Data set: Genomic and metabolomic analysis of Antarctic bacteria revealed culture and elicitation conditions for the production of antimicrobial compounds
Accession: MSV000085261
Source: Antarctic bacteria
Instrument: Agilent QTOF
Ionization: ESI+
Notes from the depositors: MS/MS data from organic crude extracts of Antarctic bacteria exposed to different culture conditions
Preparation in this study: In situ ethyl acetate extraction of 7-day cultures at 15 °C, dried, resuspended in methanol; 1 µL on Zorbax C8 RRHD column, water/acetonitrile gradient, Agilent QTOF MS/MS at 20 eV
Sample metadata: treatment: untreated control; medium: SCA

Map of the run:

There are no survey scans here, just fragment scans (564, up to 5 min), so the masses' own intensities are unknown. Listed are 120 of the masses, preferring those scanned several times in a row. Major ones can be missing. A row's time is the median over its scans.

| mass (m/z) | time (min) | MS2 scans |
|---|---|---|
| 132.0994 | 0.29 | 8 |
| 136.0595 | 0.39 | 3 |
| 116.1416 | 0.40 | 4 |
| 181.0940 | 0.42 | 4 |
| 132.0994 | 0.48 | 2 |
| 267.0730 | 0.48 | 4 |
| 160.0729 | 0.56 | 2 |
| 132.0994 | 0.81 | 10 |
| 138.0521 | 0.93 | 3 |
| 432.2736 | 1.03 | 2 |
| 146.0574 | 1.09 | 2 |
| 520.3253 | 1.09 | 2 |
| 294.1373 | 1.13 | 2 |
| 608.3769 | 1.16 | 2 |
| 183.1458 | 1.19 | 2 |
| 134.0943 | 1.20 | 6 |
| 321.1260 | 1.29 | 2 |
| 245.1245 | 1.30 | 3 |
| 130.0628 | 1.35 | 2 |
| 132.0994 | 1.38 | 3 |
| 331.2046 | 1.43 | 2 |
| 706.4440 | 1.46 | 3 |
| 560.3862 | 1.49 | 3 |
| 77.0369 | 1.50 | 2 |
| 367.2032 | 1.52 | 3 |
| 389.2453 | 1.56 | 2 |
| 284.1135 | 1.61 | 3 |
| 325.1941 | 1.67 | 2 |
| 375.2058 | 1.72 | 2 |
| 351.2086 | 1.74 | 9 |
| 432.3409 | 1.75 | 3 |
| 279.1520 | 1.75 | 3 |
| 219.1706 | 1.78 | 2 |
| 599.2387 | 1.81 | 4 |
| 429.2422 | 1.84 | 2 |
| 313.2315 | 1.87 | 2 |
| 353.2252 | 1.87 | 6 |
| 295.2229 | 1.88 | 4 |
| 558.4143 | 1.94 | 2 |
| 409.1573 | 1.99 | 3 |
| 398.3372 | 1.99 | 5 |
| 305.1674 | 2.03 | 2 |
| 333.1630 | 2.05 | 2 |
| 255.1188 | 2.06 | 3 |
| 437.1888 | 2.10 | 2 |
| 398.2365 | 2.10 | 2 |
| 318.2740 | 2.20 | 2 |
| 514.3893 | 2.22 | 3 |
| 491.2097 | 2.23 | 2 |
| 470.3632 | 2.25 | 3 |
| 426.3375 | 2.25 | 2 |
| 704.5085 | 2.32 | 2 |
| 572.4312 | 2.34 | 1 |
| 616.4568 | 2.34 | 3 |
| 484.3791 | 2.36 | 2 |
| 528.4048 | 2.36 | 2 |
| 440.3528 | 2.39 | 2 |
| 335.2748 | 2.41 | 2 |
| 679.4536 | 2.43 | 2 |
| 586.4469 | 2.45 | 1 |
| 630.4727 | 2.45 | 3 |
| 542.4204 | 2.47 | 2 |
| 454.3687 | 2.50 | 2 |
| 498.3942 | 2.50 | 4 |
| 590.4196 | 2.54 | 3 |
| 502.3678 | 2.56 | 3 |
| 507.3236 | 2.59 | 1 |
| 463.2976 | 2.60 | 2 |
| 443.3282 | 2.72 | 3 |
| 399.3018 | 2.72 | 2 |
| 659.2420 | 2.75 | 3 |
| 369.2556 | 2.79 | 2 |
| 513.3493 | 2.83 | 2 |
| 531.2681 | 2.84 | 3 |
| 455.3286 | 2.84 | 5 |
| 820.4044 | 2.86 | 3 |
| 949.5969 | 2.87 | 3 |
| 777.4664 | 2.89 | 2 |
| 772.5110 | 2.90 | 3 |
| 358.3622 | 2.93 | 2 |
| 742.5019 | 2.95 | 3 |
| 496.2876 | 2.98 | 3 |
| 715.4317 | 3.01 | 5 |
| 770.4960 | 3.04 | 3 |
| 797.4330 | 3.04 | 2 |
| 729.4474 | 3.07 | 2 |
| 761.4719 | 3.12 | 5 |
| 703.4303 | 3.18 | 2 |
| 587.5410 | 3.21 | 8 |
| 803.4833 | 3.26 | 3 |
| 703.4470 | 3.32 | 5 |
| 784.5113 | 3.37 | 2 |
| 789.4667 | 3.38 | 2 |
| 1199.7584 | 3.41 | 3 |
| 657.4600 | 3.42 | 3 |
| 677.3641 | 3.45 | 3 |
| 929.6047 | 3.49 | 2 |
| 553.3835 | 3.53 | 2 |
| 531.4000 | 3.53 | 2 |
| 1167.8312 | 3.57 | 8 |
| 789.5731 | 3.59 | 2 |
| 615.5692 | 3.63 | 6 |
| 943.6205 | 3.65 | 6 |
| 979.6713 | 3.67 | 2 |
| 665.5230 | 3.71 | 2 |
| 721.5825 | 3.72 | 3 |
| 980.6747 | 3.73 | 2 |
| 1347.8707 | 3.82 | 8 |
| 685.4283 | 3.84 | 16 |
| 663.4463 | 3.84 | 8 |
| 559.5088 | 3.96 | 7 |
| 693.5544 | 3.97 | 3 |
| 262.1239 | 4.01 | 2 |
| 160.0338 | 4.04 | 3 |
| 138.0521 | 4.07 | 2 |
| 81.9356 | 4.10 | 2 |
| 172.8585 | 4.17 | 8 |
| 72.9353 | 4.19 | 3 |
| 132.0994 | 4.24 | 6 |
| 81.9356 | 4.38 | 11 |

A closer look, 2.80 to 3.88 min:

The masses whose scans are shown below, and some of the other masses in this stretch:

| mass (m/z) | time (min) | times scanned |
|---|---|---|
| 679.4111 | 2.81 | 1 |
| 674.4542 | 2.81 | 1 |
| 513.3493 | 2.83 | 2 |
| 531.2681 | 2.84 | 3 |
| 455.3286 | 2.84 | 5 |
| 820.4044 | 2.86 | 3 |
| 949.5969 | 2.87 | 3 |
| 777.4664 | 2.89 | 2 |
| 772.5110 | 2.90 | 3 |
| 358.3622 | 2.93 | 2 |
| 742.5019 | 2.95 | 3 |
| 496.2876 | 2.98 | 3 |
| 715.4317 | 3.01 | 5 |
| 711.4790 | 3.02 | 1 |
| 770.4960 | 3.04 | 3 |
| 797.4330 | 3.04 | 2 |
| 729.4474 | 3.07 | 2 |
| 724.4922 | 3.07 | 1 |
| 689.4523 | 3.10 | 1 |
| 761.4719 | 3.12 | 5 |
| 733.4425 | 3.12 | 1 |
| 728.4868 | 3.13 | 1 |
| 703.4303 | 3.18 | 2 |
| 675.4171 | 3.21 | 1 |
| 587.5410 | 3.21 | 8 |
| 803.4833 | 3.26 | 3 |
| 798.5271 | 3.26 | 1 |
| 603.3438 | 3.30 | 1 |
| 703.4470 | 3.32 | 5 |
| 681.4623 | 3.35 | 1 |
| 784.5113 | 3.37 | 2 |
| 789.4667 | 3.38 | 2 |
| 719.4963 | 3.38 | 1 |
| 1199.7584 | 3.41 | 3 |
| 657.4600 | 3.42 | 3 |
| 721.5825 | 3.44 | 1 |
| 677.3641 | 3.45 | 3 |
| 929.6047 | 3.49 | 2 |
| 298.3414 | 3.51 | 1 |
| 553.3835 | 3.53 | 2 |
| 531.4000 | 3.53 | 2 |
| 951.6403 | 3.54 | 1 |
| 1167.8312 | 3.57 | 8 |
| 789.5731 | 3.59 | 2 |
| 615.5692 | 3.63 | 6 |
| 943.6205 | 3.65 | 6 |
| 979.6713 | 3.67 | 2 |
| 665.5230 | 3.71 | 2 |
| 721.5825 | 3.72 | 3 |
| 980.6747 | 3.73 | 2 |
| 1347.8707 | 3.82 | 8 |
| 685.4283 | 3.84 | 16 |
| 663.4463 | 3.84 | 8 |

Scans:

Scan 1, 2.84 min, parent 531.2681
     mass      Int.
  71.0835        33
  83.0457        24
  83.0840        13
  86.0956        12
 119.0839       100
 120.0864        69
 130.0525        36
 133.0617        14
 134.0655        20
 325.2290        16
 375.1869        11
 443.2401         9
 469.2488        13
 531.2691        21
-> Best ion formula, uncertain: C28H39N2O8+. This ion alone may not settle the call. (p = 0.80).
Fragment ions: 531.2691: C28H39N2O8+ precursor; 133.0617: C4H9N2O3+; 119.0839: C9H11+; 86.0956: C5H12N+; 83.0840: C6H11+

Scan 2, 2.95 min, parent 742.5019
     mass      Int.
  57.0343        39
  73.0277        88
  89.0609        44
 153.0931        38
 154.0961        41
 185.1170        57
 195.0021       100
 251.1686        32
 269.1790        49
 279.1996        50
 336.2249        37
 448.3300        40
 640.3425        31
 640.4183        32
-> Small ions: 89.0609 C4H9O2+, 73.0277 C3H5O2+, 57.0343 C3H5O+. Formula: undetermined. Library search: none.

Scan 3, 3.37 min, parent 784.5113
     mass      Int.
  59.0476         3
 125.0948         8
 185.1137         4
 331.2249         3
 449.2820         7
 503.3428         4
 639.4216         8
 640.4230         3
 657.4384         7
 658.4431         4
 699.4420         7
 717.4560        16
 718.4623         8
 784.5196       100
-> Best ion formula, uncertain: C42H74NO12+. A better scan would help confirm this. (p = 0.70).
Fragment ions: 784.5196: C42H74NO12+ precursor; 717.4560: C41H65O10+; 699.4420: C41H63O9+; 657.4384: C39H61O8+; 639.4216: C39H59O7+; 331.2249: C21H31O3+; 125.0948: C8H13O+; 59.0476: C3H7O+

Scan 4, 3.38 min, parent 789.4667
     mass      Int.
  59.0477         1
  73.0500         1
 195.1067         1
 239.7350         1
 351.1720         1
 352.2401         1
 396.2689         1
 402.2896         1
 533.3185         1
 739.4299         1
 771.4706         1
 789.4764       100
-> Ion C42H70NaO12+, likely [M+Na]+ of C42H70O12; structure open. A better scan would help confirm this. (p = 0.73).
Fragment ions: 789.4764: C42H70NaO12+ precursor; 771.4706: C42H68NaO11+ loss of H2O; 59.0477: C3H7O+
Candidates for C42H70O12 [M+Na]+, with the chance of each: 0.09 COC1CC(CC2CCC(C)C(C(C)C(=O)O)O2)OC2(OC(C)(C3CCC(C)(C4OC(C5OC(O)(COC(C)=O)C(C)CC5C)CC4C)O3)CC2C)C1C; 0.03 COC1CC(C)OC(CCC(C)C(O)C(C)C2OC(=O)C=CC(C)=CC(O)C(OC)CC3C=CCC(CC(OC)C4(CO4)C(OC)CC(OC)C2C)O3)C1; 0.88 other

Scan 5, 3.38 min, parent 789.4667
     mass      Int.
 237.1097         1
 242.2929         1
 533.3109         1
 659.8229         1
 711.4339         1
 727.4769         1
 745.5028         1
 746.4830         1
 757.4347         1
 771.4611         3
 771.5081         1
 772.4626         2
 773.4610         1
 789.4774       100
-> Best ion formula, uncertain: C42H70NaO12+. A better scan would help confirm this.

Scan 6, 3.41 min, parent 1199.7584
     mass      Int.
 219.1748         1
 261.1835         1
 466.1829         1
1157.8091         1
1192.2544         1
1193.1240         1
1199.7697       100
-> Tentatively Antioxidant 1010, CC(C)(C)c1cc(CCC(=O)OCC(COC(=O)CCc2cc(C(C)(C)C)c(O)c(C(C)(C)C)c2)(COC(=O)CCc2cc(C(C)(C)C)c(O)c(C(C)(C)C)c2)COC(=O)CCc2cc(C(C)(C)C)c(O)c(C(C)(C)C)c2)cc(C(C)(C)C)c1O (C73H108O12, [M+Na]+). A better scan would help confirm this. (p = 0.59).
Fragment ions: 1199.7697: C73H108NaO12+ precursor; 219.1748: C15H23O+
Candidates for C73H108O12 [M+Na]+, with the chance of each: 0.59 Antioxidant 1010, CC(C)(C)c1cc(CCC(=O)OCC(COC(=O)CCc2cc(C(C)(C)C)c(O)c(C(C)(C)C)c2)(COC(=O)CCc2cc(C(C)(C)C)c(O)c(C(C)(C)C)c2)COC(=O)CCc2cc(C(C)(C)C)c(O)c(C(C)(C)C)c2)cc(C(C)(C)C)c1O; 0.41 other

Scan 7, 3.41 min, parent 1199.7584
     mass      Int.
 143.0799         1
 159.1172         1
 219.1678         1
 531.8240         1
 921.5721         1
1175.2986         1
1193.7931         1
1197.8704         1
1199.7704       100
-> Best ion formula, uncertain: C73H108NaO12+. A better scan would help confirm this.

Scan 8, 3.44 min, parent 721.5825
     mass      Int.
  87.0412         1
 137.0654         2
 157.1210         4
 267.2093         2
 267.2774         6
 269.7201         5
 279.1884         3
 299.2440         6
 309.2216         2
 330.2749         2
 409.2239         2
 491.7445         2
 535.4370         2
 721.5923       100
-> Best ion formula, uncertain: C51H77O2+. A better scan would help confirm this.

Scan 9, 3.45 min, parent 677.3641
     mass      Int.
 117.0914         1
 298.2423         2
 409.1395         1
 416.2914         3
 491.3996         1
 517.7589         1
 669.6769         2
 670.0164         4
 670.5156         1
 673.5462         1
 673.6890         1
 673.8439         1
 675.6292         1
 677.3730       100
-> Best ion formula, uncertain: C41H49N4O5+. A better scan would help confirm this.

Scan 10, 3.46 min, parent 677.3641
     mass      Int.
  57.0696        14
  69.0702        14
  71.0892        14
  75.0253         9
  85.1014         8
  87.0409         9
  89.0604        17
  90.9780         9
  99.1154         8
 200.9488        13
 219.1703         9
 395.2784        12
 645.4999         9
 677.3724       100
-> Best ion formula, uncertain: C41H49N4O5+. A better scan would help confirm this. (p = 0.68).
Fragment ions: 677.3724: C41H49N4O5+ precursor; 219.1703: C10H23N2O3+; 99.1154: C7H15+; 85.1014: C6H13+; 69.0702: C5H9+; 57.0696: C4H9+

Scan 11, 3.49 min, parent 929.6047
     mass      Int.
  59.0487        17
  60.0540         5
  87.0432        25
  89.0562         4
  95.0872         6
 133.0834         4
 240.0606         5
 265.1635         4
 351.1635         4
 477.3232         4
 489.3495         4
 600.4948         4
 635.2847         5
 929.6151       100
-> Small ions: 87.0432 C4H7O2+, 59.0487 C3H7O+. Formula: undetermined. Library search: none.

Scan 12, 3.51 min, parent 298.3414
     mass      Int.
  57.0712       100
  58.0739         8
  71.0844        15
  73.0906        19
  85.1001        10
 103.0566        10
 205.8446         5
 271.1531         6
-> Small ions: 85.1001 C6H13+, 71.0844 C5H11+, 57.0712 C4H9+. Formula: undetermined. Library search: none.

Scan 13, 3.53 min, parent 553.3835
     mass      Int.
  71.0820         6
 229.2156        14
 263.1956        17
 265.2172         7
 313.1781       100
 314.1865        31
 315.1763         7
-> Best ion formula, uncertain: C30H58NaO5S+. (p = 0.71).
Fragment ions: 313.1781: C15H30NaO3S+; 265.2172: C17H29O2+; 263.1956: C15H28NaO2+; 229.2156: C14H29O2+
Candidates for C30H58O5S [M+Na]+, with the chance of each: 0.37 Didodecyl 3,3'-sulphinylbispropionate, CCCCCCCCCCCCOC(=O)CC[S+]([O-])CCC(=O)OCCCCCCCCCCCC; 0.63 other

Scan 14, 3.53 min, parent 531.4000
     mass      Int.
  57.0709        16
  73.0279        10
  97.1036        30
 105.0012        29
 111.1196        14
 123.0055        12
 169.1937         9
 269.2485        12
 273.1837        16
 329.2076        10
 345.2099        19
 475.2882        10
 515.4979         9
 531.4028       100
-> Best ion formula, uncertain: C30H59O5S+. A better scan would help confirm this.

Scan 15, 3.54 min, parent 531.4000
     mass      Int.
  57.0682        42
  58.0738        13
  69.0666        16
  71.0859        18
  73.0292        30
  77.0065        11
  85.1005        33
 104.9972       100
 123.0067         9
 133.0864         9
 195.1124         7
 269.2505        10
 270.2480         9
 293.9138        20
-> Tentatively vitamin e succinate, Cc1c(C)c2c(c(C)c1OC(=O)CCC(=O)O)CCC(C)(CCCC(C)CCCC(C)CCCC(C)C)O2 or a related isomer (C33H54O5, [M+H]+). This ion alone may not settle the call. (p = 0.63).
Fragment ions: 85.1005: C6H13+; 73.0292: C3H5O2+; 71.0859: C5H11+; 57.0682: C4H9+

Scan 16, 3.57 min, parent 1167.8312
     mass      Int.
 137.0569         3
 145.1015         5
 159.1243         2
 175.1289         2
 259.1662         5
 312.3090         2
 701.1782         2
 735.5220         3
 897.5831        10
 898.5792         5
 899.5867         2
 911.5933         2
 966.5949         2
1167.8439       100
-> Small ions: 145.1015 C11H13+. Formula: undetermined. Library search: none.

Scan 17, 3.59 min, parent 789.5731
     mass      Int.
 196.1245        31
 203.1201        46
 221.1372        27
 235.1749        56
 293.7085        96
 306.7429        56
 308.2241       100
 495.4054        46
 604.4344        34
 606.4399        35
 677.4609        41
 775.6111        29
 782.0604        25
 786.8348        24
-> Best ion formula, uncertain: C52H78NaO4+. This ion alone may not settle the call.

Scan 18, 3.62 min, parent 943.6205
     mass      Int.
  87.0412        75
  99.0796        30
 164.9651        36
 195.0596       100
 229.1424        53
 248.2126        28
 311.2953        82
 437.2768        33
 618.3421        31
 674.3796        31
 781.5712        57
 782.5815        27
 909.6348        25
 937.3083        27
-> Losses from the precursor: H2S to 909.6348, C6H10O5 to 781.5712. Formula: undetermined. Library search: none.

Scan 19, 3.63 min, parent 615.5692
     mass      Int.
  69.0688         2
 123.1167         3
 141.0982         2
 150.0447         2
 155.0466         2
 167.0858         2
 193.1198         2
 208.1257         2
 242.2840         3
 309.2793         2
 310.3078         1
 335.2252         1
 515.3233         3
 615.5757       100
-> Small ions: 123.1167 C9H15+, 69.0688 C5H9+. Formula: undetermined. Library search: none.

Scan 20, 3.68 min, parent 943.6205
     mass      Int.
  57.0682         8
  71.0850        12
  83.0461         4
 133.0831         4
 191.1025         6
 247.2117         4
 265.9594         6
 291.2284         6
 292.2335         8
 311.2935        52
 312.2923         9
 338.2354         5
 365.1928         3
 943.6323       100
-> Small ions: 71.0850 C5H11+, 57.0682 C4H9+. Formula: undetermined. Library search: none.

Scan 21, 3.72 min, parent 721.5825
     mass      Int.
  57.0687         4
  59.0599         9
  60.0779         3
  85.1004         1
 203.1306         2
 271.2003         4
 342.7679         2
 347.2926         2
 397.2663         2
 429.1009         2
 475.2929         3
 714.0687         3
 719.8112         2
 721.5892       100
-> Small ions: 85.1004 C6H13+, 59.0599 C2H7N2+, 57.0687 C4H9+. Formula: undetermined. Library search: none.

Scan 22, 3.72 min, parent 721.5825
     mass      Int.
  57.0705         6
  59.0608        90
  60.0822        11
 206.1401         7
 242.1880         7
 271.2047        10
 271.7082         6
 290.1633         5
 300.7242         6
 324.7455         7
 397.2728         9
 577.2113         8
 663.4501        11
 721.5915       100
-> Small ions: 60.0822 C3H10N+, 59.0608 C2H7N2+, 57.0705 C4H9+. Formula: undetermined. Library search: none.

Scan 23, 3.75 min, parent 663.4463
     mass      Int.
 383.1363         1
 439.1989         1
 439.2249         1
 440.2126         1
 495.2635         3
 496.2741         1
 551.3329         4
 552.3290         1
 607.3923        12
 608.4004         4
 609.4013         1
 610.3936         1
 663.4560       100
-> [M+H]+ of C42H63O4P, probably Tris(2,4-di-tert-butylphenyl)phosphate, CC(C)(C)c1ccc(OP(=O)(Oc2ccc(C(C)(C)C)cc2C(C)(C)C)Oc2ccc(C(C)(C)C)cc2C(C)(C)C)c(C(C)(C)C)c1. (p = 0.88). Likely class: Organic phosphoric acids and derivatives.
Fragment ions: 663.4560: C42H64O4P+ precursor; 607.3923: C38H56O4P+ loss of C4H8; 495.2635: C30H40O4P+; 439.1989: C26H32O4P+; 383.1363: C22H24O4P+
Candidates for C42H63O4P [M+H]+, with the chance of each: 0.88 Tris(2,4-di-tert-butylphenyl)phosphate, CC(C)(C)c1ccc(OP(=O)(Oc2ccc(C(C)(C)C)cc2C(C)(C)C)Oc2ccc(C(C)(C)C)cc2C(C)(C)C)c(C(C)(C)C)c1; 0.12 other

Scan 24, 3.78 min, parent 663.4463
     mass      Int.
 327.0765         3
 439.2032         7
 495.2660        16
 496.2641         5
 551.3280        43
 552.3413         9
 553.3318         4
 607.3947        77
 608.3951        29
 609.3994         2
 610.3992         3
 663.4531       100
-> [M+H]+ of C42H63O4P, probably Tris(2,4-di-tert-butylphenyl)phosphate, CC(C)(C)c1ccc(OP(=O)(Oc2ccc(C(C)(C)C)cc2C(C)(C)C)Oc2ccc(C(C)(C)C)cc2C(C)(C)C)c(C(C)(C)C)c1. (p = 0.87). Likely class: Organic phosphoric acids and derivatives.
Fragment ions: 663.4531: C42H64O4P+ precursor; 607.3947: C38H56O4P+ loss of C4H8; 551.3280: C34H48O4P+; 495.2660: C30H40O4P+; 439.2032: C26H32O4P+
Candidates for C42H63O4P [M+H]+, with the chance of each: 0.87 Tris(2,4-di-tert-butylphenyl)phosphate, CC(C)(C)c1ccc(OP(=O)(Oc2ccc(C(C)(C)C)cc2C(C)(C)C)Oc2ccc(C(C)(C)C)cc2C(C)(C)C)c(C(C)(C)C)c1; 0.13 other

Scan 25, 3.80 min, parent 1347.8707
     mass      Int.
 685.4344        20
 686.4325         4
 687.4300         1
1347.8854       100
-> Comes out with scan 23, and the two masses fit one molecule, C42H63O4P, as [M+H]+ there and [2M+Na]+ here. The ion is then C84H126NaO8P2+.

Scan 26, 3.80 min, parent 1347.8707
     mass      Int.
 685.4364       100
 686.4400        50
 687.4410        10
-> Elutes with scan 23, and together they fit one molecule, C42H63O4P, as [M+H]+ there and [2M+Na]+ here. That would make the ion C84H126NaO8P2+.

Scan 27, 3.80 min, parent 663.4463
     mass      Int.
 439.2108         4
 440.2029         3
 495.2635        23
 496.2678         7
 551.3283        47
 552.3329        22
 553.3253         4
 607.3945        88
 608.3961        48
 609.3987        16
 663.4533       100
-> [M+H]+ of C42H63O4P, probably Tris(2,4-di-tert-butylphenyl)phosphate, CC(C)(C)c1ccc(OP(=O)(Oc2ccc(C(C)(C)C)cc2C(C)(C)C)Oc2ccc(C(C)(C)C)cc2C(C)(C)C)c(C(C)(C)C)c1. (p = 0.88). Likely class: Organic phosphoric acids and derivatives.
Fragment ions: 663.4533: C42H64O4P+ precursor; 607.3945: C38H56O4P+ loss of C4H8; 551.3283: C34H48O4P+; 495.2635: C30H40O4P+
Candidates for C42H63O4P [M+H]+, with the chance of each: 0.88 Tris(2,4-di-tert-butylphenyl)phosphate, CC(C)(C)c1ccc(OP(=O)(Oc2ccc(C(C)(C)C)cc2C(C)(C)C)Oc2ccc(C(C)(C)C)cc2C(C)(C)C)c(C(C)(C)C)c1; 0.12 other

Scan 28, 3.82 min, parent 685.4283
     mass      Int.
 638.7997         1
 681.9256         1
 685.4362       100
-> Appears at about the same time as scan 23, and together they fit one molecule, C42H63O4P, as [M+H]+ there and [M+Na]+ here. So this ion is probably C42H63NaO4P+.

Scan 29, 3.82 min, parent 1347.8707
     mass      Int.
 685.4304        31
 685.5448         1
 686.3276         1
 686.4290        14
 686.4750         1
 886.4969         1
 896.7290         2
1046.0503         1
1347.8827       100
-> Elutes with scan 23, and together they fit one molecule, C42H63O4P, as [M+H]+ there and [2M+Na]+ here. That would make the ion C84H126NaO8P2+.

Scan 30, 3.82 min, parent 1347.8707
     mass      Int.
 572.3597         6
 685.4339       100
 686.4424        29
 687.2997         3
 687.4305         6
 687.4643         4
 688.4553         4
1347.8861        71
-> Elutes with scan 23, and together they fit one molecule, C42H63O4P, as [M+H]+ there and [2M+Na]+ here. So this ion is probably C84H126NaO8P2+.

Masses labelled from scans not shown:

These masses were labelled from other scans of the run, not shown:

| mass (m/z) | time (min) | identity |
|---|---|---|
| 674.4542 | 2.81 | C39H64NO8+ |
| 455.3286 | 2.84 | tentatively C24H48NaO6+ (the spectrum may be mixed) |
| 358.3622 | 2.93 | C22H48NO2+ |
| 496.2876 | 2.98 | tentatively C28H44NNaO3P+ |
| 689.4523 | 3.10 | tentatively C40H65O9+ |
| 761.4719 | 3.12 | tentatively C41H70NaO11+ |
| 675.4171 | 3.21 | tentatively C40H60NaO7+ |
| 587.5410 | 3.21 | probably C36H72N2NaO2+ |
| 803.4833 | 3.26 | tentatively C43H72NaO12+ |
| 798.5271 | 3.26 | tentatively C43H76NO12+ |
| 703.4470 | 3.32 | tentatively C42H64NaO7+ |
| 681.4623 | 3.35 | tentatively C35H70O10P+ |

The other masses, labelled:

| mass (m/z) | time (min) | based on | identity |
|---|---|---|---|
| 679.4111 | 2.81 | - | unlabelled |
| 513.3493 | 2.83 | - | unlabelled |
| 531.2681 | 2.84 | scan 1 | tentatively C28H39N2O8+ |
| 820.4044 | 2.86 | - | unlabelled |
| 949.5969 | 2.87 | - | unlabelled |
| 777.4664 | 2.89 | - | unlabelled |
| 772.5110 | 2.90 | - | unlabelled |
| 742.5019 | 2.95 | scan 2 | unlabelled |
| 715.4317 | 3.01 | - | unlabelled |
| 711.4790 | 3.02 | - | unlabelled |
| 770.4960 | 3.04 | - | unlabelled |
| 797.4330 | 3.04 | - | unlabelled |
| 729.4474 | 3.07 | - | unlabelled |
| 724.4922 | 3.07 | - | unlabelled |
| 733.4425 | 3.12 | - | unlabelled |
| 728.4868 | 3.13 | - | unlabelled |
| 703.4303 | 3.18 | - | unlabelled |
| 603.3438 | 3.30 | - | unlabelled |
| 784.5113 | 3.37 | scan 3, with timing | probably [M+NH4]+ of the molecule that gives 789.4667 (C42H70O12) |
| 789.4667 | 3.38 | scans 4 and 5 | probably C42H70O12 [M+Na]+ |
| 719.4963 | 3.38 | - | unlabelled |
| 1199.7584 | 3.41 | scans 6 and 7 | tentatively Antioxidant 1010, C73H108O12 [M+Na]+, usually a lab contaminant |
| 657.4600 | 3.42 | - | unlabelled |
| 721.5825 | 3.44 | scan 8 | tentatively C51H77O2+ |
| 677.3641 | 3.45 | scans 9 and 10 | tentatively C41H49N4O5+ |
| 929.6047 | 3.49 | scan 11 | unlabelled |
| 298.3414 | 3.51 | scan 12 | unlabelled |
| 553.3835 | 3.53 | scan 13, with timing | tentatively C30H58NaO5S+, though it may just be [M+Na]+ of the molecule that gives 531.4000 (tentatively vitamin e succinate or an isomer) |
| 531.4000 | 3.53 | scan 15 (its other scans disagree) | tentatively vitamin e succinate or an isomer, C33H54O5 [M+H]+ |
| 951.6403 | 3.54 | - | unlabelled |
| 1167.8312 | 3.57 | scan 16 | unlabelled |
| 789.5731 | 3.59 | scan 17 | tentatively C52H78NaO4+ |
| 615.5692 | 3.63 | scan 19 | unlabelled |
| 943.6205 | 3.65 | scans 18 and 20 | unlabelled |
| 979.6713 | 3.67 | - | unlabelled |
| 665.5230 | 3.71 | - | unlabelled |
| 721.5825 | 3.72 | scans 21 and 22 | unlabelled |
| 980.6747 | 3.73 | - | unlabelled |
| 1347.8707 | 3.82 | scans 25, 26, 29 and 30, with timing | probably [2M+Na]+ of the molecule that gives 663.4463 (likely Tris(2,4-di-tert-butylphenyl)phosphate), usually a lab contaminant |
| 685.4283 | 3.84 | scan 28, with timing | probably [M+Na]+ of the molecule that gives 663.4463 (likely Tris(2,4-di-tert-butylphenyl)phosphate), usually a lab contaminant |
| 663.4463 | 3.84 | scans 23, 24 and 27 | likely Tris(2,4-di-tert-butylphenyl)phosphate, C42H63O4P [M+H]+, usually a lab contaminant |

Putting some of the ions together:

- At 3.38 min, 2 masses probably come from one molecule, C42H70O12: 789.4667 [M+Na]+ and 784.5113 [M+NH4]+.
- At 3.84 min, 3 masses probably come from one molecule, likely Tris(2,4-di-tert-butylphenyl)phosphate (C42H63O4P), usually a lab contaminant: 663.4463 [M+H]+, 685.4283 [M+Na]+ and 1347.8707 [2M+Na]+.